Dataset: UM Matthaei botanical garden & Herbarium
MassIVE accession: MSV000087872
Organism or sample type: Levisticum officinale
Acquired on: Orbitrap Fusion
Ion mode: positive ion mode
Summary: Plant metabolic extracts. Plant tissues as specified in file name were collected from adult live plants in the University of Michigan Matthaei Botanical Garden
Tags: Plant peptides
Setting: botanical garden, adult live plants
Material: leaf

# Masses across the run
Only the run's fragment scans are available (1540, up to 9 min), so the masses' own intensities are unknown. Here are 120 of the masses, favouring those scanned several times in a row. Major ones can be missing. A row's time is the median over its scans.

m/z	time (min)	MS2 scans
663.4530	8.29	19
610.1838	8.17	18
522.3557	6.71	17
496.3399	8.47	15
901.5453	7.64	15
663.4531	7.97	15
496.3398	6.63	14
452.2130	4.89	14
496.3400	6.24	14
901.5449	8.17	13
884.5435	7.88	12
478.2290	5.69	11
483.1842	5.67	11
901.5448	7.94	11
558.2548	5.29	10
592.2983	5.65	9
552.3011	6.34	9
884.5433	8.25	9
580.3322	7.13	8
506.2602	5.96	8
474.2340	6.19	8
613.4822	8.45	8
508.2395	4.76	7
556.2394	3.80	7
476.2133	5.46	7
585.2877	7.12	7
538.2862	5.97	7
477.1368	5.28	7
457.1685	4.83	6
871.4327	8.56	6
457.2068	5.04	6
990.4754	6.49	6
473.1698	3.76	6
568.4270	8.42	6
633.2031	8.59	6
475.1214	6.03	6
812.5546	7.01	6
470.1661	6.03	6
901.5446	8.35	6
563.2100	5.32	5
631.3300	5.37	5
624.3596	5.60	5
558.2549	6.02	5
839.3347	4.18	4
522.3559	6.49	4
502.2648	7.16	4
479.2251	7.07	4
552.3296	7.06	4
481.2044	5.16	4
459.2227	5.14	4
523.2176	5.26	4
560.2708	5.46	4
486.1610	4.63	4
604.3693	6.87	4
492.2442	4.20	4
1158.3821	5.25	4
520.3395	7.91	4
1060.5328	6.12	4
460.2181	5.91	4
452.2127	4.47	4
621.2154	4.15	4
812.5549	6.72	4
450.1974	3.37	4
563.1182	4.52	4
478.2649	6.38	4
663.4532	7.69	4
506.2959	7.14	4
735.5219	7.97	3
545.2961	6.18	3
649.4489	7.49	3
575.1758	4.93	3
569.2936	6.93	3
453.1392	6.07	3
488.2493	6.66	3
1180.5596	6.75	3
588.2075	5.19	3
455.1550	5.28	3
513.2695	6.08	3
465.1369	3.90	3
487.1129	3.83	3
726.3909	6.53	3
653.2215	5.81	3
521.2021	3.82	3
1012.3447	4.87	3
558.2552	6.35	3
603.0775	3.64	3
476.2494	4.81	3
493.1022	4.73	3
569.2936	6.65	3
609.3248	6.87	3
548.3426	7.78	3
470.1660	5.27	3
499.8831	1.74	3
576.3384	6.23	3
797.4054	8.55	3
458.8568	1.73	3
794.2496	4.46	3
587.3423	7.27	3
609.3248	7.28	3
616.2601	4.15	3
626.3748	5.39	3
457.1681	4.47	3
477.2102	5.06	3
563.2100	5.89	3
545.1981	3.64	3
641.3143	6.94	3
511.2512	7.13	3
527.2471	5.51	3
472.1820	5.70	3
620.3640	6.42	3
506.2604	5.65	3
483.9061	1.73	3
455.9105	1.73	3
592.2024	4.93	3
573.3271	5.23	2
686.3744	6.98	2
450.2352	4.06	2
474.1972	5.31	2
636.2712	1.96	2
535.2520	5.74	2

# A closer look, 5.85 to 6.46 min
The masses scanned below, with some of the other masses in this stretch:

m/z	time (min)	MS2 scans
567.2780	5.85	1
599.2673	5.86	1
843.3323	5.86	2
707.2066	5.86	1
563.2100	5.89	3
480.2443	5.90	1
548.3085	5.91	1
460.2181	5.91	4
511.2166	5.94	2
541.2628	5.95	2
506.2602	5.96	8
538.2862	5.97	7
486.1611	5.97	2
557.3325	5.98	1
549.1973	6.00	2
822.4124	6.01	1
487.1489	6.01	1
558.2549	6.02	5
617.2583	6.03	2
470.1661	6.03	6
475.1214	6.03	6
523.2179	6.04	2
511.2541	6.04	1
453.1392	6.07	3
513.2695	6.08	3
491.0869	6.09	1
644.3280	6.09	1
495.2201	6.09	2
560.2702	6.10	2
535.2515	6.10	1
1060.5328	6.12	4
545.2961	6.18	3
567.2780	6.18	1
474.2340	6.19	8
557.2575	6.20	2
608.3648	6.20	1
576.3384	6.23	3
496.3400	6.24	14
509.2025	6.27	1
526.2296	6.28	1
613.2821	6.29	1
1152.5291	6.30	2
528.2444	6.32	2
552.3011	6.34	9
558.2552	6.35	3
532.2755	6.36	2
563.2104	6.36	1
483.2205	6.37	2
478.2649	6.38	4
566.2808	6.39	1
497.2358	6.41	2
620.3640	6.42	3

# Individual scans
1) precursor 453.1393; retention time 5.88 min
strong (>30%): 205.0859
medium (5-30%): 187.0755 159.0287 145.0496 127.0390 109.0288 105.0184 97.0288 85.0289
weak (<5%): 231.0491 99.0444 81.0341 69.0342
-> Ion formula C21H25O11+; adduct and structure open. (p = 1.00).
Annotated peaks:
- m/z 205.0859 C12H13O3+
- m/z 187.0755 C12H11O2+
- m/z 159.0287 C6H7O5+
- m/z 145.0496 C6H9O4+
- m/z 127.0390 C6H7O3+
- m/z 109.0288 C6H5O2+
- m/z 105.0184 C3H5O4+
- m/z 99.0444 C5H7O2+
- m/z 97.0288 C5H5O2+
- m/z 85.0289 C4H5O2+

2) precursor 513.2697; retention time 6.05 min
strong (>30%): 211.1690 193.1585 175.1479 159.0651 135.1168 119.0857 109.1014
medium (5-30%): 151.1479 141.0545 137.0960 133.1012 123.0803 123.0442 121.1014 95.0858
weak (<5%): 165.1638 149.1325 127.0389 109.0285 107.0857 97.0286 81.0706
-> Formula candidates: C26H41O10+, score 0.87. If C26H41O10+: fragment formulas: 211.1690 C13H23O2+, 193.1585 C13H21O+, 175.1479 C13H19+, 159.0651 C7H11O4+, 151.1479 C11H19+, 149.1325 C11H17+, 141.0545 C7H9O3+, 137.0960 C9H13O+, 135.1168 C10H15+, 133.1012 C10H13+, 127.0389 C6H7O3+, 123.0803 C8H11O+, 123.0442 C7H7O2+, 121.1014 C9H13+, 119.0857 C9H11+, 109.1014 C8H13+, 107.0857 C8H11+, 97.0286 C5H5O2+, 95.0858 C7H11+, 81.0706 C6H9+. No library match.

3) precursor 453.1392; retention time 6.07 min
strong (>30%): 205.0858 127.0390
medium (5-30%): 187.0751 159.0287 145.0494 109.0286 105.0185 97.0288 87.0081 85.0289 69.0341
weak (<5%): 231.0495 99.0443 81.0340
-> Ion formula C21H25O11+; adduct and structure open. (p = 1.00).
Annotated peaks:
- m/z 205.0858 C12H13O3+
- m/z 187.0751 C12H11O2+
- m/z 159.0287 C6H7O5+
- m/z 145.0494 C6H9O4+
- m/z 127.0390 C6H7O3+
- m/z 109.0286 C6H5O2+
- m/z 105.0185 C3H5O4+
- m/z 99.0443 C5H7O2+
- m/z 97.0288 C5H5O2+
- m/z 87.0081 C3H3O3+
- m/z 85.0289 C4H5O2+
- m/z 81.0340 C5H5O+
- m/z 69.0341 C4H5O+

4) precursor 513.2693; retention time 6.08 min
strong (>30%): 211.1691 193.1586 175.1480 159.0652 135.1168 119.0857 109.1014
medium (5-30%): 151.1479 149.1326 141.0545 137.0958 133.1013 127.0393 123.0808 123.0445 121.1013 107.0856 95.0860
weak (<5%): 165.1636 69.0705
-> Formula candidates: C26H41O10+, score 0.87. If C26H41O10+: fragments: 211.1691 C13H23O2+, 193.1586 C13H21O+, 175.1480 C13H19+, 159.0652 C7H11O4+, 151.1479 C11H19+, 149.1326 C11H17+, 141.0545 C7H9O3+, 137.0958 C9H13O+, 135.1168 C10H15+, 133.1013 C10H13+, 127.0393 C6H7O3+, 123.0808 C8H11O+, 123.0445 C7H7O2+, 121.1013 C9H13+, 119.0857 C9H11+, 109.1014 C8H13+, 107.0856 C8H11+, 95.0860 C7H11+, 69.0705 C5H9+. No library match.

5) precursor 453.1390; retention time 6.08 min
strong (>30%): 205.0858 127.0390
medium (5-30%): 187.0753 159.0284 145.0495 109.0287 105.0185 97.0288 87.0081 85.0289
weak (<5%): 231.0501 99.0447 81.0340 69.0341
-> Ion formula C21H25O11+; adduct and structure open. (p = 1.00).
Annotated peaks:
- m/z 231.0501 C9H11O7+
- m/z 205.0858 C12H13O3+
- m/z 187.0753 C12H11O2+
- m/z 159.0284 C6H7O5+
- m/z 145.0495 C6H9O4+
- m/z 127.0390 C6H7O3+
- m/z 109.0287 C6H5O2+
- m/z 105.0185 C3H5O4+
- m/z 99.0447 C5H7O2+
- m/z 97.0288 C5H5O2+
- m/z 87.0081 C3H3O3+
- m/z 85.0289 C4H5O2+
- m/z 69.0341 C4H5O+

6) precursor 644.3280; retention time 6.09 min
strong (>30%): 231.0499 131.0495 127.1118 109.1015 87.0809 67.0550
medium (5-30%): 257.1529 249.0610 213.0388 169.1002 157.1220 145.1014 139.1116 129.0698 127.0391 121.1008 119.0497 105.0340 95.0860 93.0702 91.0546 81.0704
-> Best ion formula, uncertain: C31H50NO13+. (p = 0.59).
Annotated peaks:
- m/z 249.0610 C9H13O8+
- m/z 231.0499 C9H11O7+
- m/z 213.0388 C9H9O6+
- m/z 157.1220 C9H17O2+
- m/z 145.1014 C11H13+
- m/z 139.1116 C9H15O+
- m/z 131.0495 C9H7O+
- m/z 129.0698 C10H9+
- m/z 127.1118 C8H15O+
- m/z 127.0391 C6H7O3+
- m/z 121.1008 C9H13+
- m/z 119.0497 C8H7O+
- m/z 109.1015 C8H13+
- m/z 105.0340 C7H5O+
- m/z 95.0860 C7H11+
- m/z 93.0702 C7H9+
- m/z 91.0546 C7H7+
- m/z 87.0809 C5H11O+
- m/z 81.0704 C6H9+
- m/z 67.0550 C5H7+

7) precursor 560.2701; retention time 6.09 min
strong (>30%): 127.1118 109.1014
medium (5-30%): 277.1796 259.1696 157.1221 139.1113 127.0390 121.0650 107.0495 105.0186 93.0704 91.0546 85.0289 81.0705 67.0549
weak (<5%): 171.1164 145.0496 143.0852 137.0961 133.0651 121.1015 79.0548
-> C26H42NO12+; most likely C26H38O12 as [M+NH4]+. No structure assigned. (p = 0.97).
Annotated peaks:
- m/z 277.1796 C17H25O3+
- m/z 259.1696 C17H23O2+
- m/z 171.1164 C13H15+
- m/z 157.1221 C9H17O2+
- m/z 145.0496 C6H9O4+
- m/z 143.0852 C11H11+
- m/z 139.1113 C9H15O+
- m/z 137.0961 C9H13O+
- m/z 133.0651 C9H9O+
- m/z 127.1118 C8H15O+
- m/z 127.0390 C6H7O3+
- m/z 121.1015 C9H13+
- m/z 121.0650 C8H9O+
- m/z 109.1014 C8H13+
- m/z 107.0495 C7H7O+
- m/z 105.0186 C3H5O4+
- m/z 93.0704 C7H9+
- m/z 91.0546 C7H7+
- m/z 85.0289 C4H5O2+
- m/z 81.0705 C6H9+
- m/z 79.0548 C6H7+
- m/z 67.0549 C5H7+

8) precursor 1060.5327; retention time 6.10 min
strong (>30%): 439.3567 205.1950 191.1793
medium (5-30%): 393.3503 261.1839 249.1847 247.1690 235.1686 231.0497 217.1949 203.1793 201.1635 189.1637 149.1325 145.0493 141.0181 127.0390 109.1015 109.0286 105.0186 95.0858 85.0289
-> C51H82NO22+; most likely C51H78O22 as [M+NH4]+. No structure assigned. (p = 0.98). Class: Prenol lipids.
Annotated peaks:
- m/z 439.3567 C30H47O2+
- m/z 249.1847 C16H25O2+
- m/z 247.1690 C16H23O2+
- m/z 235.1686 C15H23O2+
- m/z 231.0497 C9H11O7+
- m/z 217.1949 C16H25+
- m/z 205.1950 C15H25+
- m/z 203.1793 C15H23+
- m/z 201.1635 C15H21+
- m/z 191.1793 C14H23+
- m/z 189.1637 C14H21+
- m/z 149.1325 C11H17+
- m/z 145.0493 C6H9O4+
- m/z 141.0181 C6H5O4+
- m/z 127.0390 C6H7O3+
- m/z 109.1015 C8H13+
- m/z 109.0286 C6H5O2+
- m/z 105.0186 C3H5O4+
- m/z 95.0858 C7H11+
- m/z 85.0289 C4H5O2+

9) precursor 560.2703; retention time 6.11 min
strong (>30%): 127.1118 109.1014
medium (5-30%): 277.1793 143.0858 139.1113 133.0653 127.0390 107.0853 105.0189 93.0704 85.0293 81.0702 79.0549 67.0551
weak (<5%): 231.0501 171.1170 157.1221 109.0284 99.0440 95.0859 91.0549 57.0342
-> C26H42NO12+; most likely C26H38O12 as [M+NH4]+. No structure assigned. (p = 0.96).
Annotated peaks:
- m/z 277.1793 C17H25O3+
- m/z 171.1170 C13H15+
- m/z 157.1221 C9H17O2+
- m/z 143.0858 C11H11+
- m/z 139.1113 C9H15O+
- m/z 133.0653 C9H9O+
- m/z 127.1118 C8H15O+
- m/z 127.0390 C6H7O3+
- m/z 109.1014 C8H13+
- m/z 109.0284 C6H5O2+
- m/z 107.0853 C8H11+
- m/z 105.0189 C3H5O4+
- m/z 99.0440 C5H7O2+
- m/z 93.0704 C7H9+
- m/z 91.0549 C7H7+
- m/z 85.0293 C4H5O2+
- m/z 81.0702 C6H9+
- m/z 79.0549 C6H7+
- m/z 67.0551 C5H7+
- m/z 57.0342 C3H5O+

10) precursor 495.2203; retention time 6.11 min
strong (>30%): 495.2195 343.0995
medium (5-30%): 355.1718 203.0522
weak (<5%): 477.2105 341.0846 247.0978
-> Formula candidates: C23H36NaO10+, score 0.78. Top candidate: [M+Na]+ of C23H36O10. If C23H36NaO10+: fragment formulas: 355.1718 C16H28NaO7+, 343.0995 C13H20NaO9+, 203.0522 C6H12NaO6+. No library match.

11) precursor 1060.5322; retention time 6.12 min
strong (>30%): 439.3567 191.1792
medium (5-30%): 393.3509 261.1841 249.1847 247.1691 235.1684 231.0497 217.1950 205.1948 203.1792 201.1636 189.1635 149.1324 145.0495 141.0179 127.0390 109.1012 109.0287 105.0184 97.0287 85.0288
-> C51H82NO22+; most likely C51H78O22 as [M+NH4]+. No structure assigned. (p = 0.98). Class: Prenol lipids.
Annotated peaks:
- m/z 439.3567 C30H47O2+
- m/z 393.3509 C29H45+
- m/z 249.1847 C16H25O2+
- m/z 247.1691 C16H23O2+
- m/z 231.0497 C9H11O7+
- m/z 217.1950 C16H25+
- m/z 205.1948 C15H25+
- m/z 203.1792 C15H23+
- m/z 201.1636 C15H21+
- m/z 191.1792 C14H23+
- m/z 189.1635 C14H21+
- m/z 149.1324 C11H17+
- m/z 145.0495 C6H9O4+
- m/z 141.0179 C6H5O4+
- m/z 127.0390 C6H7O3+
- m/z 109.1012 C8H13+
- m/z 109.0287 C6H5O2+
- m/z 105.0184 C3H5O4+
- m/z 97.0287 C5H5O2+
- m/z 85.0288 C4H5O2+

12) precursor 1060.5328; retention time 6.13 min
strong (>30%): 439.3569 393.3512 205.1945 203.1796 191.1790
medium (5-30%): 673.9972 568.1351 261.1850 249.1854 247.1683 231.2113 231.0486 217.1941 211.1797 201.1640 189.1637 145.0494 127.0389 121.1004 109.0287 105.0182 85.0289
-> C51H82NO22+; most likely C51H78O22 as [M+NH4]+. No structure assigned. (p = 0.96). Class: Prenol lipids.
Annotated peaks:
- m/z 439.3569 C30H47O2+
- m/z 393.3512 C29H45+
- m/z 261.1850 C17H25O2+
- m/z 249.1854 C16H25O2+
- m/z 231.2113 C17H27+
- m/z 205.1945 C15H25+
- m/z 203.1796 C15H23+
- m/z 201.1640 C15H21+
- m/z 191.1790 C14H23+
- m/z 189.1637 C14H21+
- m/z 145.0494 C6H9O4+
- m/z 127.0389 C6H7O3+
- m/z 121.1004 C9H13+
- m/z 109.0287 C6H5O2+
- m/z 105.0182 C3H5O4+
- m/z 85.0289 C4H5O2+

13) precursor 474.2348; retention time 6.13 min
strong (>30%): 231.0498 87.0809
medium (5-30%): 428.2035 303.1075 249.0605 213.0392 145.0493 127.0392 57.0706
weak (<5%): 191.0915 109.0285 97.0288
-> Best ion formula, uncertain: C22H36NO10+. (p = 0.51).
Annotated peaks:
- m/z 428.2035 C21H32O9+•
- m/z 303.1075 C13H19O8+
- m/z 249.0605 C9H13O8+
- m/z 231.0498 C9H11O7+
- m/z 213.0392 C9H9O6+
- m/z 191.0915 C8H15O5+
- m/z 145.0493 C6H9O4+
- m/z 127.0392 C6H7O3+
- m/z 109.0285 C6H5O2+
- m/z 97.0288 C5H5O2+
- m/z 87.0809 C5H11O+
- m/z 57.0706 C4H9+

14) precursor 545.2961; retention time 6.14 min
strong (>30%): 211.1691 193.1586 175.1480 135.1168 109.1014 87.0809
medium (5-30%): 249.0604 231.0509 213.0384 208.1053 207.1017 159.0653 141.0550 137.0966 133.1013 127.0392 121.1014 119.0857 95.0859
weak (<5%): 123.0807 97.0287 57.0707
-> Ion formula C27H45O11+; adduct and structure open. (p = 0.97). Class: Fatty Acyls.
Annotated peaks:
- m/z 249.0604 C9H13O8+
- m/z 231.0509 C9H11O7+
- m/z 211.1691 C13H23O2+
- m/z 207.1017 C12H15O3+
- m/z 193.1586 C13H21O+
- m/z 175.1480 C13H19+
- m/z 159.0653 C7H11O4+
- m/z 141.0550 C7H9O3+
- m/z 137.0966 C9H13O+
- m/z 135.1168 C10H15+
- m/z 133.1013 C10H13+
- m/z 127.0392 C6H7O3+
- m/z 123.0807 C8H11O+
- m/z 121.1014 C9H13+
- m/z 119.0857 C9H11+
- m/z 109.1014 C8H13+
- m/z 95.0859 C7H11+
- m/z 87.0809 C5H11O+
- m/z 57.0707 C4H9+

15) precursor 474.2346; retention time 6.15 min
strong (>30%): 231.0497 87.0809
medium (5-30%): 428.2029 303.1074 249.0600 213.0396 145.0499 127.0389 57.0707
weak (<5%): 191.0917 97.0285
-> Best ion formula, uncertain: C22H36NO10+. (p = 0.51).
Annotated peaks:
- m/z 303.1074 C13H19O8+
- m/z 249.0600 C9H13O8+
- m/z 231.0497 C9H11O7+
- m/z 213.0396 C9H9O6+
- m/z 191.0917 C8H15O5+
- m/z 145.0499 C6H9O4+
- m/z 127.0389 C6H7O3+
- m/z 97.0285 C5H5O2+
- m/z 87.0809 C5H11O+
- m/z 57.0707 C4H9+

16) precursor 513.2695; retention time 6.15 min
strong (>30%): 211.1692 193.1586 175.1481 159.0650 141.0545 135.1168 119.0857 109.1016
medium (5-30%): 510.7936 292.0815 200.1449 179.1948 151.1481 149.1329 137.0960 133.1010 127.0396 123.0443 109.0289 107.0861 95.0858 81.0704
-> Best ion formula, uncertain: C26H41O10+. Another ion of the same compound would help confirm this. (p = 0.62).
Annotated peaks:
- m/z 211.1692 C13H23O2+
- m/z 193.1586 C13H21O+
- m/z 175.1481 C13H19+
- m/z 159.0650 C7H11O4+
- m/z 151.1481 C11H19+
- m/z 149.1329 C11H17+
- m/z 141.0545 C7H9O3+
- m/z 137.0960 C9H13O+
- m/z 135.1168 C10H15+
- m/z 133.1010 C10H13+
- m/z 127.0396 C6H7O3+
- m/z 123.0443 C7H7O2+
- m/z 119.0857 C9H11+
- m/z 109.1016 C8H13+
- m/z 109.0289 C6H5O2+
- m/z 107.0861 C8H11+
- m/z 95.0858 C7H11+
- m/z 81.0704 C6H9+

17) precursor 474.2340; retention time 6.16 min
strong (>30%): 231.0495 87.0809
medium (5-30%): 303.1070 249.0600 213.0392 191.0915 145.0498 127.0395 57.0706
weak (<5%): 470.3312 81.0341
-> Best ion formula, uncertain: C22H36NO10+. (p = 0.51).
Annotated peaks:
- m/z 303.1070 C13H19O8+
- m/z 249.0600 C9H13O8+
- m/z 231.0495 C9H11O7+
- m/z 213.0392 C9H9O6+
- m/z 191.0915 C8H15O5+
- m/z 145.0498 C6H9O4+
- m/z 127.0395 C6H7O3+
- m/z 87.0809 C5H11O+
- m/z 81.0341 C5H5O+
- m/z 57.0706 C4H9+

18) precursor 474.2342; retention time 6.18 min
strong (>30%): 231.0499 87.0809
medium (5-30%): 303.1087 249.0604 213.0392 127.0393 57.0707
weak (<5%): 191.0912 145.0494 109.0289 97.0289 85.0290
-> Best ion formula, uncertain: C22H36NO10+. (p = 0.51).
Annotated peaks:
- m/z 303.1087 C13H19O8+
- m/z 249.0604 C9H13O8+
- m/z 231.0499 C9H11O7+
- m/z 213.0392 C9H9O6+
- m/z 145.0494 C6H9O4+
- m/z 127.0393 C6H7O3+
- m/z 87.0809 C5H11O+
- m/z 57.0707 C4H9+

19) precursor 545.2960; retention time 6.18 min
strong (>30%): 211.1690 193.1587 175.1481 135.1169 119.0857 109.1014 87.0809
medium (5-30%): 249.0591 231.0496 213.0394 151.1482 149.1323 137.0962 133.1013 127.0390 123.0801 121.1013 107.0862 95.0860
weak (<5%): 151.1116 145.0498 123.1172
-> Ion formula C27H45O11+; adduct and structure open. (p = 0.97). Class: Fatty Acyls.
Annotated peaks:
- m/z 231.0496 C9H11O7+
- m/z 213.0394 C9H9O6+
- m/z 211.1690 C13H23O2+
- m/z 193.1587 C13H21O+
- m/z 175.1481 C13H19+
- m/z 151.1482 C11H19+
- m/z 151.1116 C10H15O+
- m/z 149.1323 C11H17+
- m/z 145.0498 C6H9O4+
- m/z 137.0962 C9H13O+
- m/z 135.1169 C10H15+
- m/z 133.1013 C10H13+
- m/z 127.0390 C6H7O3+
- m/z 123.1172 C9H15+
- m/z 123.0801 C8H11O+
- m/z 121.1013 C9H13+
- m/z 119.0857 C9H11+
- m/z 109.1014 C8H13+
- m/z 107.0862 C8H11+
- m/z 95.0860 C7H11+
- m/z 87.0809 C5H11O+

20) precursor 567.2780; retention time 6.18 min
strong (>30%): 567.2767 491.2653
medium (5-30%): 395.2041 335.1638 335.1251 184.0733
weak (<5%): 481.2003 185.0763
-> Best ion formula, uncertain: C29H43O11+. This scan alone may not settle the call. (p = 0.54).
Annotated peaks:
- m/z 567.2767 precursor
- m/z 491.2653 C27H39O8+ (loss of C2H4O3)

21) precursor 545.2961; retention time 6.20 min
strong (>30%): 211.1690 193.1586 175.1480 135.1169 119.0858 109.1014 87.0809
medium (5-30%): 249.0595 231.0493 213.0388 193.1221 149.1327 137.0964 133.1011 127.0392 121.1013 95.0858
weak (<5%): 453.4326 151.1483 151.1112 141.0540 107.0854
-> Ion formula C27H45O11+; adduct and structure open. (p = 0.97). Class: Fatty Acyls.
Annotated peaks:
- m/z 231.0493 C9H11O7+
- m/z 213.0388 C9H9O6+
- m/z 211.1690 C13H23O2+
- m/z 193.1586 C13H21O+
- m/z 193.1221 C12H17O2+
- m/z 175.1480 C13H19+
- m/z 151.1483 C11H19+
- m/z 149.1327 C11H17+
- m/z 141.0540 C7H9O3+
- m/z 137.0964 C9H13O+
- m/z 135.1169 C10H15+
- m/z 133.1011 C10H13+
- m/z 127.0392 C6H7O3+
- m/z 121.1013 C9H13+
- m/z 119.0858 C9H11+
- m/z 109.1014 C8H13+
- m/z 107.0854 C8H11+
- m/z 95.0858 C7H11+
- m/z 87.0809 C5H11O+

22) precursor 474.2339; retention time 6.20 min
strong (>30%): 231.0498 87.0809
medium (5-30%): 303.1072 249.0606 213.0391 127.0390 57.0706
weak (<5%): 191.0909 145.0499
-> Best ion formula, uncertain: C22H36NO10+. (p = 0.51).
Annotated peaks:
- m/z 303.1072 C13H19O8+
- m/z 249.0606 C9H13O8+
- m/z 231.0498 C9H11O7+
- m/z 213.0391 C9H9O6+
- m/z 145.0499 C6H9O4+
- m/z 127.0390 C6H7O3+
- m/z 87.0809 C5H11O+
- m/z 57.0706 C4H9+

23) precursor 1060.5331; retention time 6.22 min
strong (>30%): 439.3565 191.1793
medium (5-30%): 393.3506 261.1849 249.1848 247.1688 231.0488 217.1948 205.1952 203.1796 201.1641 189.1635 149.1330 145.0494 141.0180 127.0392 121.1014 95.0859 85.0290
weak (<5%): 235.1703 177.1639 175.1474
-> C51H82NO22+; most likely C51H78O22 as [M+NH4]+. No structure assigned. (p = 0.97). Class: Prenol lipids.
Annotated peaks:
- m/z 439.3565 C30H47O2+
- m/z 393.3506 C29H45+
- m/z 261.1849 C17H25O2+
- m/z 249.1848 C16H25O2+
- m/z 247.1688 C16H23O2+
- m/z 235.1703 C15H23O2+
- m/z 217.1948 C16H25+
- m/z 205.1952 C15H25+
- m/z 203.1796 C15H23+
- m/z 201.1641 C15H21+
- m/z 191.1793 C14H23+
- m/z 189.1635 C14H21+
- m/z 177.1639 C13H21+
- m/z 149.1330 C11H17+
- m/z 145.0494 C6H9O4+
- m/z 141.0180 C6H5O4+
- m/z 127.0392 C6H7O3+
- m/z 121.1014 C9H13+
- m/z 95.0859 C7H11+
- m/z 85.0290 C4H5O2+

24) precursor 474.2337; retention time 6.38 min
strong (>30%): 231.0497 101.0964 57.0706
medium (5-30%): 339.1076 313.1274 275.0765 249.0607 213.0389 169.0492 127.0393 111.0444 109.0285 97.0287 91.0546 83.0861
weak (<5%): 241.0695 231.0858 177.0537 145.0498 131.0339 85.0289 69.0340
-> C22H36NO10+; most likely C22H32O10 as [M+NH4]+. No structure assigned. (p = 0.97).
Annotated peaks:
- m/z 313.1274 C15H21O7+
- m/z 275.0765 C11H15O8+
- m/z 249.0607 C9H13O8+
- m/z 231.0858 C10H15O6+
- m/z 231.0497 C9H11O7+
- m/z 213.0389 C9H9O6+
- m/z 169.0492 C8H9O4+
- m/z 145.0498 C6H9O4+
- m/z 127.0393 C6H7O3+
- m/z 111.0444 C6H7O2+
- m/z 109.0285 C6H5O2+
- m/z 101.0964 C6H13O+
- m/z 97.0287 C5H5O2+
- m/z 91.0546 C7H7+
- m/z 83.0861 C6H11+
- m/z 57.0706 C4H9+

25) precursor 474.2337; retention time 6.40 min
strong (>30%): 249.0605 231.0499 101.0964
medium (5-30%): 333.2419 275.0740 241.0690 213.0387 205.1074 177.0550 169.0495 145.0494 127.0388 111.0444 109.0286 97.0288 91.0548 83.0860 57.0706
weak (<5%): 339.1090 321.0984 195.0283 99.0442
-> C22H36NO10+; most likely C22H32O10 as [M+NH4]+. No structure assigned. (p = 0.96).
Annotated peaks:
- m/z 333.2419 C21H33O3+
- m/z 249.0605 C9H13O8+
- m/z 231.0499 C9H11O7+
- m/z 205.1074 C9H17O5+
- m/z 195.0283 C9H7O5+
- m/z 177.0550 C10H9O3+
- m/z 169.0495 C8H9O4+
- m/z 145.0494 C6H9O4+
- m/z 127.0388 C6H7O3+
- m/z 111.0444 C6H7O2+
- m/z 109.0286 C6H5O2+
- m/z 101.0964 C6H13O+
- m/z 97.0288 C5H5O2+
- m/z 91.0548 C7H7+
- m/z 83.0860 C6H11+
- m/z 57.0706 C4H9+

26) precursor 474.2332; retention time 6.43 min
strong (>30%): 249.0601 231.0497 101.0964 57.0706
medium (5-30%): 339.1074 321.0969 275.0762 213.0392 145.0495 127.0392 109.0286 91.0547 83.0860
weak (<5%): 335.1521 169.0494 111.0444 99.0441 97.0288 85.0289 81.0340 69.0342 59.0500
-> C22H36NO10+; most likely C22H32O10 as [M+NH4]+. No structure assigned. (p = 0.97).
Annotated peaks:
- m/z 275.0762 C11H15O8+
- m/z 249.0601 C9H13O8+
- m/z 231.0497 C9H11O7+
- m/z 213.0392 C9H9O6+
- m/z 169.0494 C8H9O4+
- m/z 145.0495 C6H9O4+
- m/z 127.0392 C6H7O3+
- m/z 111.0444 C6H7O2+
- m/z 109.0286 C6H5O2+
- m/z 101.0964 C6H13O+
- m/z 97.0288 C5H5O2+
- m/z 91.0547 C7H7+
- m/z 85.0289 C4H5O2+
- m/z 83.0860 C6H11+
- m/z 81.0340 C5H5O+
- m/z 59.0500 C3H7O+
- m/z 57.0706 C4H9+

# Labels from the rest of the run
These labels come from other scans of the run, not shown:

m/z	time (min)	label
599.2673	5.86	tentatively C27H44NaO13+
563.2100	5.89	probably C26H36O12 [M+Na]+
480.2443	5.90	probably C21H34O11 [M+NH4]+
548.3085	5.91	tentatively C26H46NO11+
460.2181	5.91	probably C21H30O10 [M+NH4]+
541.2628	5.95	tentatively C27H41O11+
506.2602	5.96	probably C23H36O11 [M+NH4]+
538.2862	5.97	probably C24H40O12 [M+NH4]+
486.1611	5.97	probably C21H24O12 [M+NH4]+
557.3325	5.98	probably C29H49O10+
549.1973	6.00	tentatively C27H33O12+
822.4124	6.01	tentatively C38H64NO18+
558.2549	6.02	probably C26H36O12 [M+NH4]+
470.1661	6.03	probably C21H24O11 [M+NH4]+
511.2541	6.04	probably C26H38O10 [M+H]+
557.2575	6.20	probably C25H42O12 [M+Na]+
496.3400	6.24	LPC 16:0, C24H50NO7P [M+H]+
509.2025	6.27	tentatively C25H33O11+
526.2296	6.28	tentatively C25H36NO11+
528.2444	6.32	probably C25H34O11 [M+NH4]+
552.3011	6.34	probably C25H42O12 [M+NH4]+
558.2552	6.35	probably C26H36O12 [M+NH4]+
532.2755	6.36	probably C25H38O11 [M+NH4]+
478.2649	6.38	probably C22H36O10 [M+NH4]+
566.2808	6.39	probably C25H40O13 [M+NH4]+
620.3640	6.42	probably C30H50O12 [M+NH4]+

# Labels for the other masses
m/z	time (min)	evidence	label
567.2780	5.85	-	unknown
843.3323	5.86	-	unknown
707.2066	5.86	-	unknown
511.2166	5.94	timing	probably [M+Na]+ of the molecule that gives 506.2602 (C23H36O11)
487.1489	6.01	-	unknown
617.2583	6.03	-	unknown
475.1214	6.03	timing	probably [M+Na]+ of the molecule that gives 470.1661 (C21H24O11)
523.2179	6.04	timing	probably [M+H-H2O]+ of the molecule that gives 558.2549 (C26H36O12)
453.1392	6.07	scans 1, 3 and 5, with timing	probably [M+H]+ of the molecule that gives 470.1661 (C21H24O11)
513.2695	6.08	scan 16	tentatively C26H41O10+
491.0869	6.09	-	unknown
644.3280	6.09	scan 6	tentatively C31H50NO13+
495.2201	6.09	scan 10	unknown
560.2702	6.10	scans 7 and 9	probably C26H38O12 [M+NH4]+
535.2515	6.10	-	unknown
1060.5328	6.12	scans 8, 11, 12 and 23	probably C51H78O22 [M+NH4]+
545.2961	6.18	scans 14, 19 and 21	C27H45O11+
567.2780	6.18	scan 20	tentatively C29H43O11+
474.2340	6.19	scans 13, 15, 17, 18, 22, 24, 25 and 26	probably C22H32O10 [M+NH4]+
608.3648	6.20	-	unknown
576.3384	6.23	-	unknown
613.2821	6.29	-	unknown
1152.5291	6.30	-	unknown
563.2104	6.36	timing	probably [M+Na]+ of the molecule that gives 558.2552 (C26H36O12)
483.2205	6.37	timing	probably [M+Na]+ of the molecule that gives 478.2649 (C22H36O10)
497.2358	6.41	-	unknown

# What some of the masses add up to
- At 5.96 min, 2 masses probably come from one molecule, C23H36O11: 506.2602 [M+NH4]+ and 511.2166 [M+Na]+.
- At 6.02 min, 2 masses probably come from one molecule, C26H36O12: 558.2549 [M+NH4]+ and 523.2179 [M+H-H2O]+.
- At 6.03 min, 3 masses probably come from one molecule, C21H24O11: 470.1661 [M+NH4]+, 453.1392 [M+H]+ and 475.1214 [M+Na]+.
- At 6.35 min, 2 masses probably come from one molecule, C26H36O12: 558.2552 [M+NH4]+ and 563.2104 [M+Na]+.
- At 6.38 min, 2 masses probably come from one molecule, C22H36O10: 478.2649 [M+NH4]+ and 483.2205 [M+Na]+.